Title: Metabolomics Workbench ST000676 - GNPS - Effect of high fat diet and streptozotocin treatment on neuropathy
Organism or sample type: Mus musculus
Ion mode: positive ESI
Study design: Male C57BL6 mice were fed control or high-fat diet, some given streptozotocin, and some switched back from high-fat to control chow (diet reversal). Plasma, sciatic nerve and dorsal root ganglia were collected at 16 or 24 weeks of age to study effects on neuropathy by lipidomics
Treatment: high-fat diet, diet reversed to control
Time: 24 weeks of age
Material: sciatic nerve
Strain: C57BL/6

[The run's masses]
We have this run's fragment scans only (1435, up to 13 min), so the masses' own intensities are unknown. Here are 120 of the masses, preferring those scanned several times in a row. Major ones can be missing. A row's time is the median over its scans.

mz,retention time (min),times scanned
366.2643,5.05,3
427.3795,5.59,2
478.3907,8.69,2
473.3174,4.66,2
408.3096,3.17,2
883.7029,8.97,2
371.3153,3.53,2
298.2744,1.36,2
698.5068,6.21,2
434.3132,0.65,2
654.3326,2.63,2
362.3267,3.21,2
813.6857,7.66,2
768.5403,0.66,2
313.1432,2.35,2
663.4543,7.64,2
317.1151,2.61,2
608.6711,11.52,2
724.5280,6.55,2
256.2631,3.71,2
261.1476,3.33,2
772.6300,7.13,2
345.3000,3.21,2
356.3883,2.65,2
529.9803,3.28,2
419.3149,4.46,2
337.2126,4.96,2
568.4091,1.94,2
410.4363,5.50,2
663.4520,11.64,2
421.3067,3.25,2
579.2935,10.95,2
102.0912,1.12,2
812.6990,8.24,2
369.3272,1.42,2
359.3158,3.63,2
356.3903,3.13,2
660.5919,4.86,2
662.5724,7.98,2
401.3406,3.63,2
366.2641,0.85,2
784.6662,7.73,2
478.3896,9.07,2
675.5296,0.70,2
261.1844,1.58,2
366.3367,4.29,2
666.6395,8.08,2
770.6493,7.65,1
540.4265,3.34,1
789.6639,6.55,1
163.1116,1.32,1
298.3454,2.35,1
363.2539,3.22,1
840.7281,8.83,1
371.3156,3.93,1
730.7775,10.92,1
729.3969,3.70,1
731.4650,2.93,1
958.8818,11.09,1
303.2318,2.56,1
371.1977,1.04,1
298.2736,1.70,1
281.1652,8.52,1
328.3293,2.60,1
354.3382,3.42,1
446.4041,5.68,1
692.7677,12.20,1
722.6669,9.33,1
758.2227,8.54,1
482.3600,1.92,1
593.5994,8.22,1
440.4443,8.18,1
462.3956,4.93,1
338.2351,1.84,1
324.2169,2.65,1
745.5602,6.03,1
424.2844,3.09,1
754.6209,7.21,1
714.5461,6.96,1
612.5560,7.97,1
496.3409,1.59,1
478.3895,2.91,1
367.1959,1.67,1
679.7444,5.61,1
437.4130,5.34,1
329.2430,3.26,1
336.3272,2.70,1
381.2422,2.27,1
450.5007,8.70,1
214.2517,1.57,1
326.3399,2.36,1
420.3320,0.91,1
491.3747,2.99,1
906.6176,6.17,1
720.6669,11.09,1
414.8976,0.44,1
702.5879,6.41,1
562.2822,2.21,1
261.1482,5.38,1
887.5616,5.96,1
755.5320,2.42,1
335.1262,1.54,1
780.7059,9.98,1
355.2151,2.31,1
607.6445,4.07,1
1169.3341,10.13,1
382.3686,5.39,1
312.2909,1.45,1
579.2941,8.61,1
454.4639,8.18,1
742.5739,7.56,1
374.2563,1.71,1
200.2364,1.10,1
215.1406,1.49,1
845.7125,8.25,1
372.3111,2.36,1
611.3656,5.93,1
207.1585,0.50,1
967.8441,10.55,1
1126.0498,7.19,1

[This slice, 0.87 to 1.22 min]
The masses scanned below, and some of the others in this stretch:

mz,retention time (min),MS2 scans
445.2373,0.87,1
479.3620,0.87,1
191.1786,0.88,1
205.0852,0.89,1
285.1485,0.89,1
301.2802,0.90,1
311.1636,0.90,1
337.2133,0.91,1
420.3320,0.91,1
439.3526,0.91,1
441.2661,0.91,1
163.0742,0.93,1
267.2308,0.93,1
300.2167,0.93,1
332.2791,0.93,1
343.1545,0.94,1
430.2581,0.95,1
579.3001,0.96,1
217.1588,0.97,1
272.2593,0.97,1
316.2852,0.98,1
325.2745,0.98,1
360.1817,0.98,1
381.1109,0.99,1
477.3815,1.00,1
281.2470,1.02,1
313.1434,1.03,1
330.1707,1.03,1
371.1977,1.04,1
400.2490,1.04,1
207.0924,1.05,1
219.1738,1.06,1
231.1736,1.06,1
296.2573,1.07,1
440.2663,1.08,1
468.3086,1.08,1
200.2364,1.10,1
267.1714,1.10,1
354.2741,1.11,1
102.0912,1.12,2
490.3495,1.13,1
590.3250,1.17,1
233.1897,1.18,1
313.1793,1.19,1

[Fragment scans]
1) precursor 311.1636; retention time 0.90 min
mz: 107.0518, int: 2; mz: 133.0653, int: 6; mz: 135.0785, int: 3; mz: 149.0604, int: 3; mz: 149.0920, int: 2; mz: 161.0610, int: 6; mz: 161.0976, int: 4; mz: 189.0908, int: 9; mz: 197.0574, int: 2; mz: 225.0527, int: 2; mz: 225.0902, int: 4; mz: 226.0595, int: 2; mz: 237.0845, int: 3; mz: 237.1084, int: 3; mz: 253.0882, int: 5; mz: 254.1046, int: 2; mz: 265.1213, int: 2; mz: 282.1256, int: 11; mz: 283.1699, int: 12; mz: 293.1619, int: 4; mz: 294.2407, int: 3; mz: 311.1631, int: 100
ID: Ion formula probably C20H23O3+. A better scan would help confirm this.

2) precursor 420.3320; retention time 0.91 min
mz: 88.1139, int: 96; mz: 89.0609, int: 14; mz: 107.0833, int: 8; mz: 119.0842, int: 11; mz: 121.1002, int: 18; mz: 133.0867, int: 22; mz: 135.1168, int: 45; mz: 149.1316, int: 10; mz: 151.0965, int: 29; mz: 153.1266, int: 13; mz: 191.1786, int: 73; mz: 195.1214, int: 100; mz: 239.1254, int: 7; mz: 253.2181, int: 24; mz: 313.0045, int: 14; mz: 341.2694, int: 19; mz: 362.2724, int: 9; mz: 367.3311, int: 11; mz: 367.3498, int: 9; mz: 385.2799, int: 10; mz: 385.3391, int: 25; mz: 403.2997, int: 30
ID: Likely formula C22H42O6 ([M+NH4]+, ion C22H46NO6+).
Fragment ions: 121.1002: C9H13+ | 135.1168: C10H15+ | 149.1316: C11H17+ | 151.0965: C6H15O4+ | 153.1266: C10H17O+ | 191.1786: C14H23+ | 195.1214: C8H19O5+ | 341.2694: C20H37O4+

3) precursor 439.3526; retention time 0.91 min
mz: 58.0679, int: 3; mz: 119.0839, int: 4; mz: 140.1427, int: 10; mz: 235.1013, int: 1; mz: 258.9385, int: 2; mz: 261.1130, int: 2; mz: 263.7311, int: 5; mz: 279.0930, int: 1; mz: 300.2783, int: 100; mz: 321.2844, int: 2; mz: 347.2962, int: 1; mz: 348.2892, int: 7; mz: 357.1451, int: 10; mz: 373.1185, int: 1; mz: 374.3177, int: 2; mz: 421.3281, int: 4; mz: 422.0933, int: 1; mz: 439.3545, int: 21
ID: By mass alone: 140.1427 C9H18N+. Ranked ion formulas (unconfirmed): C25H47N2O4+ 0.19. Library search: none.

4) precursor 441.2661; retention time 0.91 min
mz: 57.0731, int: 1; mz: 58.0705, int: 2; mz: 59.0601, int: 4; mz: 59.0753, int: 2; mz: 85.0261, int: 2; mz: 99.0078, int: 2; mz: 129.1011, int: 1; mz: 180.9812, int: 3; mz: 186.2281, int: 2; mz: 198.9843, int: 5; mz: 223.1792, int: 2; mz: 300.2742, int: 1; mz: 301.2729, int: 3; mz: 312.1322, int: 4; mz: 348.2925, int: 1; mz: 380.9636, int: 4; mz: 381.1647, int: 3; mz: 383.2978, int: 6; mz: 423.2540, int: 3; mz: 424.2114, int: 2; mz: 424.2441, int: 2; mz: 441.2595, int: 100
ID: Mass differences fit H2O to 423.2540. By mass alone: 99.0078 C4H3O3+, 59.0601 C2H7N2+. No formula scored well. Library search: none.

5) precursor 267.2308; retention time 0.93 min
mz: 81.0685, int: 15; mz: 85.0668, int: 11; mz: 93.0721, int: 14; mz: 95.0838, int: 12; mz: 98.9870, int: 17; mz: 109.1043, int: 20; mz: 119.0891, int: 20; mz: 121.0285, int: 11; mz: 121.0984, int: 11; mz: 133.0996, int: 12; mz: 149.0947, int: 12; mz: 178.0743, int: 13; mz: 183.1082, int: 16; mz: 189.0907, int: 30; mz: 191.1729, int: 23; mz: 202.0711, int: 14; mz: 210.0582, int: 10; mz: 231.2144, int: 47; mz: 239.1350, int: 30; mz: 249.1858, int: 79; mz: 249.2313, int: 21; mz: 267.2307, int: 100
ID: No formula scored well. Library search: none.

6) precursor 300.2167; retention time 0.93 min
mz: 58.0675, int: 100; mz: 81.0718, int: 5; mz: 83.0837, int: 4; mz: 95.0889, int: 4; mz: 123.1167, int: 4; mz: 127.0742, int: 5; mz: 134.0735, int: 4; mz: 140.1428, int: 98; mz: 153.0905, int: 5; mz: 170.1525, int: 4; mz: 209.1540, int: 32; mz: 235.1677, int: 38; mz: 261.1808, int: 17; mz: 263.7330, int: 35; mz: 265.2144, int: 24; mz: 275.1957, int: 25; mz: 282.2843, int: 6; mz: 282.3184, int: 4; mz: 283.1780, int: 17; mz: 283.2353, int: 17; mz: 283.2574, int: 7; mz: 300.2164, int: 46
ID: Ion formula probably C16H30NO4+. This spectrum alone may not be enough to confirm it.

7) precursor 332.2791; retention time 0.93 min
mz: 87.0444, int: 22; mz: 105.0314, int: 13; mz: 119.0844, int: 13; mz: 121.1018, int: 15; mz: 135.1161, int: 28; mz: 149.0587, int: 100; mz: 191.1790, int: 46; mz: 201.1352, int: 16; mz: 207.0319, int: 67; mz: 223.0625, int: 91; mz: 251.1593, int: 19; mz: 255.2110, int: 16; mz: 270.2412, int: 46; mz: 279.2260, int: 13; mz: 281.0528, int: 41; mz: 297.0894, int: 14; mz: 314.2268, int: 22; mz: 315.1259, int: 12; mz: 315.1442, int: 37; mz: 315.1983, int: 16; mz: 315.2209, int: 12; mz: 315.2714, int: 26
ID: By mass alone: 121.1018 C9H13+, 87.0444 C4H7O2+. No formula scored well. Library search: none.

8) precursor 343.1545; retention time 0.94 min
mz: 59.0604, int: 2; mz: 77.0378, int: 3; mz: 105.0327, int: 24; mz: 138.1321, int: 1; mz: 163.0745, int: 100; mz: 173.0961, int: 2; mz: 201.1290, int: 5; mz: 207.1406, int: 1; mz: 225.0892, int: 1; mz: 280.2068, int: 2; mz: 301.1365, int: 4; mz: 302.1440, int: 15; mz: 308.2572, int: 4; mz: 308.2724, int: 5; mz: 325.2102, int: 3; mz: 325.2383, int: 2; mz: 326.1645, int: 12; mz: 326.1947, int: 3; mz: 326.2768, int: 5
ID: Ranked ion formulas (unconfirmed): C20H23O5+ 0.71. Assuming C20H23O5+: assigned product ions: 163.0745 C10H11O2+, 105.0327 C7H5O+. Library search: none.

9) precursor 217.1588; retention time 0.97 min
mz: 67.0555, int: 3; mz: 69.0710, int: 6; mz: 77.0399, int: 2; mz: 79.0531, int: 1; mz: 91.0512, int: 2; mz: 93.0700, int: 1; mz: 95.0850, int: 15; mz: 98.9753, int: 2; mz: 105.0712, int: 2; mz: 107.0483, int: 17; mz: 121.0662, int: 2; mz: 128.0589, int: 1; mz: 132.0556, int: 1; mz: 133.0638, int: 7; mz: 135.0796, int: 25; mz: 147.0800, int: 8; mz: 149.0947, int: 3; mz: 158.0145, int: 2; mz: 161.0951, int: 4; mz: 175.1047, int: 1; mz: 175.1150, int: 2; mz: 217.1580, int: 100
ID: Composition C15H21O+; not identified further. May be an in-source fragment.
Fragment ions: 93.0700: C7H9+ | 95.0850: C7H11+ | 107.0483: C7H7O+ | 133.0638: C9H9O+ | 135.0796: C9H11O+ | 147.0800: C10H11O+ | 161.0951: C11H13O+ | 217.1580: precursor

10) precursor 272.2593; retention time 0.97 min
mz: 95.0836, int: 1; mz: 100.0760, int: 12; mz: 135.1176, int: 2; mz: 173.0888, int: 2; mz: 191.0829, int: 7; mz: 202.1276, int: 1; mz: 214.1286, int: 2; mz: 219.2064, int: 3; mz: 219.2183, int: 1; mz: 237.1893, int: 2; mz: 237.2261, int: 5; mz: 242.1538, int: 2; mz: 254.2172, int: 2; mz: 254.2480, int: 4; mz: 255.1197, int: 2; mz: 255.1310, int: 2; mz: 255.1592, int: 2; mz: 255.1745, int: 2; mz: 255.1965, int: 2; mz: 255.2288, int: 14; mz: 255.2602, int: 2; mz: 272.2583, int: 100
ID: Composition C16H34NO2+; not identified further.

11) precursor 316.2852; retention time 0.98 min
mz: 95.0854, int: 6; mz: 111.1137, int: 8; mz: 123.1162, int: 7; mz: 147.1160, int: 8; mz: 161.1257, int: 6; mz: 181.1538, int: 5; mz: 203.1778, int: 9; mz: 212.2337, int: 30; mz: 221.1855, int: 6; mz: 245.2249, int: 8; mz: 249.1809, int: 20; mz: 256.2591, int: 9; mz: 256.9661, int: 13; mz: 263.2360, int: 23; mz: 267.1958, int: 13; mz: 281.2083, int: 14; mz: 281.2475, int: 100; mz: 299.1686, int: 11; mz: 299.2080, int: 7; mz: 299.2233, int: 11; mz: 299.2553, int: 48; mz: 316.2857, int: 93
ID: Likely formula C18H34O3 ([M+NH4]+, ion C18H38NO3+).

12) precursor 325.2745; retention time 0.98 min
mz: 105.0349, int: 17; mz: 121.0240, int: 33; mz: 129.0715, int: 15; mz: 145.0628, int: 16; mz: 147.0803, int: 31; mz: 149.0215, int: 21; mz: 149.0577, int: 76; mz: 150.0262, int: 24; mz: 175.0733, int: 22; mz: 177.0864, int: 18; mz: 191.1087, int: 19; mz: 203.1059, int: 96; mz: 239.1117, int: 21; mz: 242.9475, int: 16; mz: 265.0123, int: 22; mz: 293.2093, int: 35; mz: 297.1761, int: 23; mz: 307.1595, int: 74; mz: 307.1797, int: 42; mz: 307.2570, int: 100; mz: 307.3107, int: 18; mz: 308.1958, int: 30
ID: Ion formula probably C20H37O3+. This spectrum alone may not be enough to confirm it.

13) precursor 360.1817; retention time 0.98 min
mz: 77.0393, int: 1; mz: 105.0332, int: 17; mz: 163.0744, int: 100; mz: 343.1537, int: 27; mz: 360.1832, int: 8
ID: [M+NH4]+ of C20H22O5; a weak lead is Di(propylene glycol) dibenzoate, CC(COCC(C)OC(=O)c1ccccc1)OC(=O)c1ccccc1 or something close to it.
Structure candidates for C20H22O5 [M+NH4]+, most likely first: Di(propylene glycol) dibenzoate, CC(COCC(C)OC(=O)c1ccccc1)OC(=O)c1ccccc1 (0.40) | 3-(3-benzoyloxypropoxy)propyl benzoate, O=C(OCCCOCCCOC(=O)c1ccccc1)c1ccccc1 (0.08) | 2-(2-benzoyloxypropoxy)propyl benzoate, CC(COC(=O)c1ccccc1)OCC(C)OC(=O)c1ccccc1 (0.04) | 2-(1-benzoyloxypropan-2-yloxy)propyl benzoate, CC(COC(=O)c1ccccc1)OC(C)COC(=O)c1ccccc1 (0.03) | not listed (0.45)
Fragment ions: 105.0332: C7H5O+ | 163.0744: C10H11O2+ | 343.1537: C20H23O5+ | 360.1832: precursor

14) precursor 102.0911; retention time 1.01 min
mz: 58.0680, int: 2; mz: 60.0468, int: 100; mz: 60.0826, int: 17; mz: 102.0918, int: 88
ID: Ion formula probably C5H12NO+.

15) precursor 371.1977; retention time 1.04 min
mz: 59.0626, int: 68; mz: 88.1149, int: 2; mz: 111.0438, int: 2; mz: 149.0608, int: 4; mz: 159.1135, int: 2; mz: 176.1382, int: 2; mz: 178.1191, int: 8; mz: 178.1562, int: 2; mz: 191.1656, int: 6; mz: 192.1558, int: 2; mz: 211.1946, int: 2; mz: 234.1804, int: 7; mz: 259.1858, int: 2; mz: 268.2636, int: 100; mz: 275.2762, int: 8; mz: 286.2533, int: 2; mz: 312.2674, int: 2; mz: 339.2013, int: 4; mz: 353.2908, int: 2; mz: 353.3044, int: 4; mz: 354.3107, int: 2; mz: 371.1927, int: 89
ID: Composition C21H27N2O4+; not identified further. Another ion of the same compound would help confirm this.

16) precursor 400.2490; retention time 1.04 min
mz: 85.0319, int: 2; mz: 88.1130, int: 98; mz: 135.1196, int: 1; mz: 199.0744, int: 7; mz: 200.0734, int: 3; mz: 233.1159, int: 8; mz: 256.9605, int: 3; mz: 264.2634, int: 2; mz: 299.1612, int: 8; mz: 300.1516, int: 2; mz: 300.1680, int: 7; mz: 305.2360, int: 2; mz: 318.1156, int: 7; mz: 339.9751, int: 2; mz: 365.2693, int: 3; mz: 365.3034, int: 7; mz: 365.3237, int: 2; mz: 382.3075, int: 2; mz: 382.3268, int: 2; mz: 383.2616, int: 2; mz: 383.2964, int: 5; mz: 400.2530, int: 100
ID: By mass alone: 88.1130 C5H14N+. Ranked ion formulas (unconfirmed): C24H34NO4+ 0.36. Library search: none.

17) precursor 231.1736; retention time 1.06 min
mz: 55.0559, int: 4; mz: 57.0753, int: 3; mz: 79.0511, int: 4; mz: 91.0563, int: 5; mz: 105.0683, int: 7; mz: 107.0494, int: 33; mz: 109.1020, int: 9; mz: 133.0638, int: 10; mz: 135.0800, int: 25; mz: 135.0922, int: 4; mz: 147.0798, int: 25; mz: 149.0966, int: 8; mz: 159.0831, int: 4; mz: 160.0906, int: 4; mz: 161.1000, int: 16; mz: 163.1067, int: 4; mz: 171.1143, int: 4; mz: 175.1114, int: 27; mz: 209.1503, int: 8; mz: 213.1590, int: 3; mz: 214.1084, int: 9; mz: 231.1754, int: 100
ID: Ion formula probably C16H23O+. This spectrum alone may not be enough to confirm it.
Fragment ions: 107.0494: C7H7O+ | 109.1020: C8H13+ | 133.0638: C9H9O+ | 135.0800: C9H11O+ | 147.0798: C10H11O+ | 149.0966: C10H13O+ | 175.1114: C12H15O+ | 231.1754: precursor

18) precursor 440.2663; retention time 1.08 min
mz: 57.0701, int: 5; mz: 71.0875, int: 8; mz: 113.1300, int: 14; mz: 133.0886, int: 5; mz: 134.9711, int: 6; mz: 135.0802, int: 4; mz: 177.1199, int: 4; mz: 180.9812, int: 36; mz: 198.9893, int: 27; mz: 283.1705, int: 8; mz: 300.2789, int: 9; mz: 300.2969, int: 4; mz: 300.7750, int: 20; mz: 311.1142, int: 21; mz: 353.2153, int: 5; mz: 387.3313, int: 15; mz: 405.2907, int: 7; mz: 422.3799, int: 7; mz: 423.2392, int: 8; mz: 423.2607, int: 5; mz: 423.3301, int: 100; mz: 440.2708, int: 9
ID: Ion formula probably C20H42NO7S+. A better scan would help confirm this.

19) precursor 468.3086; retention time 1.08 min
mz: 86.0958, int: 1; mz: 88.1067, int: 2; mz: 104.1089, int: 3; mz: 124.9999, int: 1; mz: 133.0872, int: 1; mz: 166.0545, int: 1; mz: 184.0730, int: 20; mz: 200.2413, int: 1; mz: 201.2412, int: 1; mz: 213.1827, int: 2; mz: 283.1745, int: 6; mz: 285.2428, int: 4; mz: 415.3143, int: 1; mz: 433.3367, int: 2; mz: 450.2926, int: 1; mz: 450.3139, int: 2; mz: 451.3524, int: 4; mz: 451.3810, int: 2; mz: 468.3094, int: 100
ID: Composition C22H47NO7P+; not identified further. A better scan would help confirm this.
Fragment ions: 124.9999: C2H6O4P+ | 184.0730: C5H15NO4P+ | 285.2428: C17H33O3+ | 468.3094: precursor

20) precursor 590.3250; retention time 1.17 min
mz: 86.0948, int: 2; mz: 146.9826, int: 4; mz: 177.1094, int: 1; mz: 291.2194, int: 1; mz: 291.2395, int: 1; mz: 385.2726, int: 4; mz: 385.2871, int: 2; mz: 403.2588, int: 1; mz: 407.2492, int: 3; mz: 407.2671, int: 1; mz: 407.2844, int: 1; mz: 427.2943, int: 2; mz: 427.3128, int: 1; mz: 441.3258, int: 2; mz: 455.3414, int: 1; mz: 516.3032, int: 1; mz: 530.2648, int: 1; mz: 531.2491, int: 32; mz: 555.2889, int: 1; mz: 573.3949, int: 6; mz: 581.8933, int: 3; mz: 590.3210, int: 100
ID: Tentatively the lipid LPC 22:6 (C30H50NO7P, [M+Na]+).
Fragment ions: 146.9826: C2H5NaO4P+ | 531.2491: C27H41NaO7P+ | 590.3210: precursor

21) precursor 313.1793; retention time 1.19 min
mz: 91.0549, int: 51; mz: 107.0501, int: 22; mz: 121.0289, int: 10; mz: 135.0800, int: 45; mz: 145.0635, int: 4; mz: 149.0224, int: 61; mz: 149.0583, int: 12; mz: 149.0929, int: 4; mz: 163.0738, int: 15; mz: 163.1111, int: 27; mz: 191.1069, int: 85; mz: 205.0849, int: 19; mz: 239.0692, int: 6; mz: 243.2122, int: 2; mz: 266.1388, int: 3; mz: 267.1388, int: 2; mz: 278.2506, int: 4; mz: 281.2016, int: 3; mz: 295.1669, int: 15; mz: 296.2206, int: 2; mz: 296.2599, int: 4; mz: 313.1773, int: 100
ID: Composition C20H25O3+; not identified further.
Fragment ions: 91.0549: C7H7+ | 107.0501: C7H7O+ | 121.0289: C7H5O2+ | 135.0800: C9H11O+ | 145.0635: C10H9O+ | 149.0224: C8H5O3+ | 163.1111: C11H15O+ | 191.1069: C12H15O2+ | 205.0849: C12H13O3+ | 295.1669: C20H23O2+ | 313.1773: precursor

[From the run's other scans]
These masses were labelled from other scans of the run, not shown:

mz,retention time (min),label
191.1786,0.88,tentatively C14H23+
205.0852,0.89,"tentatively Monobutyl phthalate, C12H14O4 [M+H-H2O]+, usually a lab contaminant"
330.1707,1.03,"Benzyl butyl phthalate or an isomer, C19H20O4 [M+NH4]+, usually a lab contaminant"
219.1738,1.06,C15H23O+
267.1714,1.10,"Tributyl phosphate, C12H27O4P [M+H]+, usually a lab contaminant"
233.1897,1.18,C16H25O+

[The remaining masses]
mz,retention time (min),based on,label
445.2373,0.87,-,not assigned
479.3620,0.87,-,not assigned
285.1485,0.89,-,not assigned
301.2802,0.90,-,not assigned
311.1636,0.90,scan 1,tentatively C20H23O3+
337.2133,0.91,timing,probably [M+K]+ of the molecule that gives 316.2852 (C18H34O3)
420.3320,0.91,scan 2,probably C22H42O6 [M+NH4]+
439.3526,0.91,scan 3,not assigned
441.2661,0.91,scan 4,not assigned
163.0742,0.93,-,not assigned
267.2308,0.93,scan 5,not assigned
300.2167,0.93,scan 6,tentatively C16H30NO4+
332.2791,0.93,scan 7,not assigned
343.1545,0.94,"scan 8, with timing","probably [M+H]+ of the molecule that gives 360.1817 (tentatively Di(propylene glycol) dibenzoate or an isomer), usually a lab contaminant"
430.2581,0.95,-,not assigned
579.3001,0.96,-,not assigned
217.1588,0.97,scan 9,C15H21O+
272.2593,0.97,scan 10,probably C16H34NO2+
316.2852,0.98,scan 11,probably C18H34O3 [M+NH4]+
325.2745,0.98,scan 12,tentatively C20H37O3+
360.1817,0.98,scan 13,"tentatively Di(propylene glycol) dibenzoate or an isomer, C20H22O5 [M+NH4]+, usually a lab contaminant"
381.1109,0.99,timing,"probably [M+K]+ of the molecule that gives 360.1817 (tentatively Di(propylene glycol) dibenzoate or an isomer), usually a lab contaminant"
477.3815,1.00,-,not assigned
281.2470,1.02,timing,probably [M+H-H2O]+ of the molecule that gives 316.2852 (C18H34O3)
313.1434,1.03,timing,"probably [M+H]+ of the molecule that gives 330.1707 (Benzyl butyl phthalate or an isomer), usually a lab contaminant"
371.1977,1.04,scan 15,probably C21H27N2O4+
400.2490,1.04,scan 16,not assigned
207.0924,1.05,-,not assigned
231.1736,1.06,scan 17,tentatively C16H23O+
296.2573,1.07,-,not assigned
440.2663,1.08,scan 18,tentatively C20H42NO7S+
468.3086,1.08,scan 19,probably C22H47NO7P+
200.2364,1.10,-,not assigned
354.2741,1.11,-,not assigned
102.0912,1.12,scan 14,tentatively C5H12NO+
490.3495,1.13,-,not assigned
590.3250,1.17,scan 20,"tentatively LPC 22:6, C30H50NO7P [M+Na]+"
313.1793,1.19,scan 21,C20H25O3+

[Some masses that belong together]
- At 0.98 min, 3 masses probably come from one molecule, C18H34O3: 316.2852 [M+NH4]+, 337.2133 [M+K]+ and 281.2470 [M+H-H2O]+.
- At 0.98 min, 3 masses probably come from one molecule, tentatively Di(propylene glycol) dibenzoate or an isomer (C20H22O5), usually a lab contaminant: 360.1817 [M+NH4]+, 343.1545 [M+H]+ and 381.1109 [M+K]+.
- At 1.03 min, 2 masses probably come from one molecule, Benzyl butyl phthalate or an isomer (C19H20O4), usually a lab contaminant: 330.1707 [M+NH4]+ and 313.1434 [M+H]+.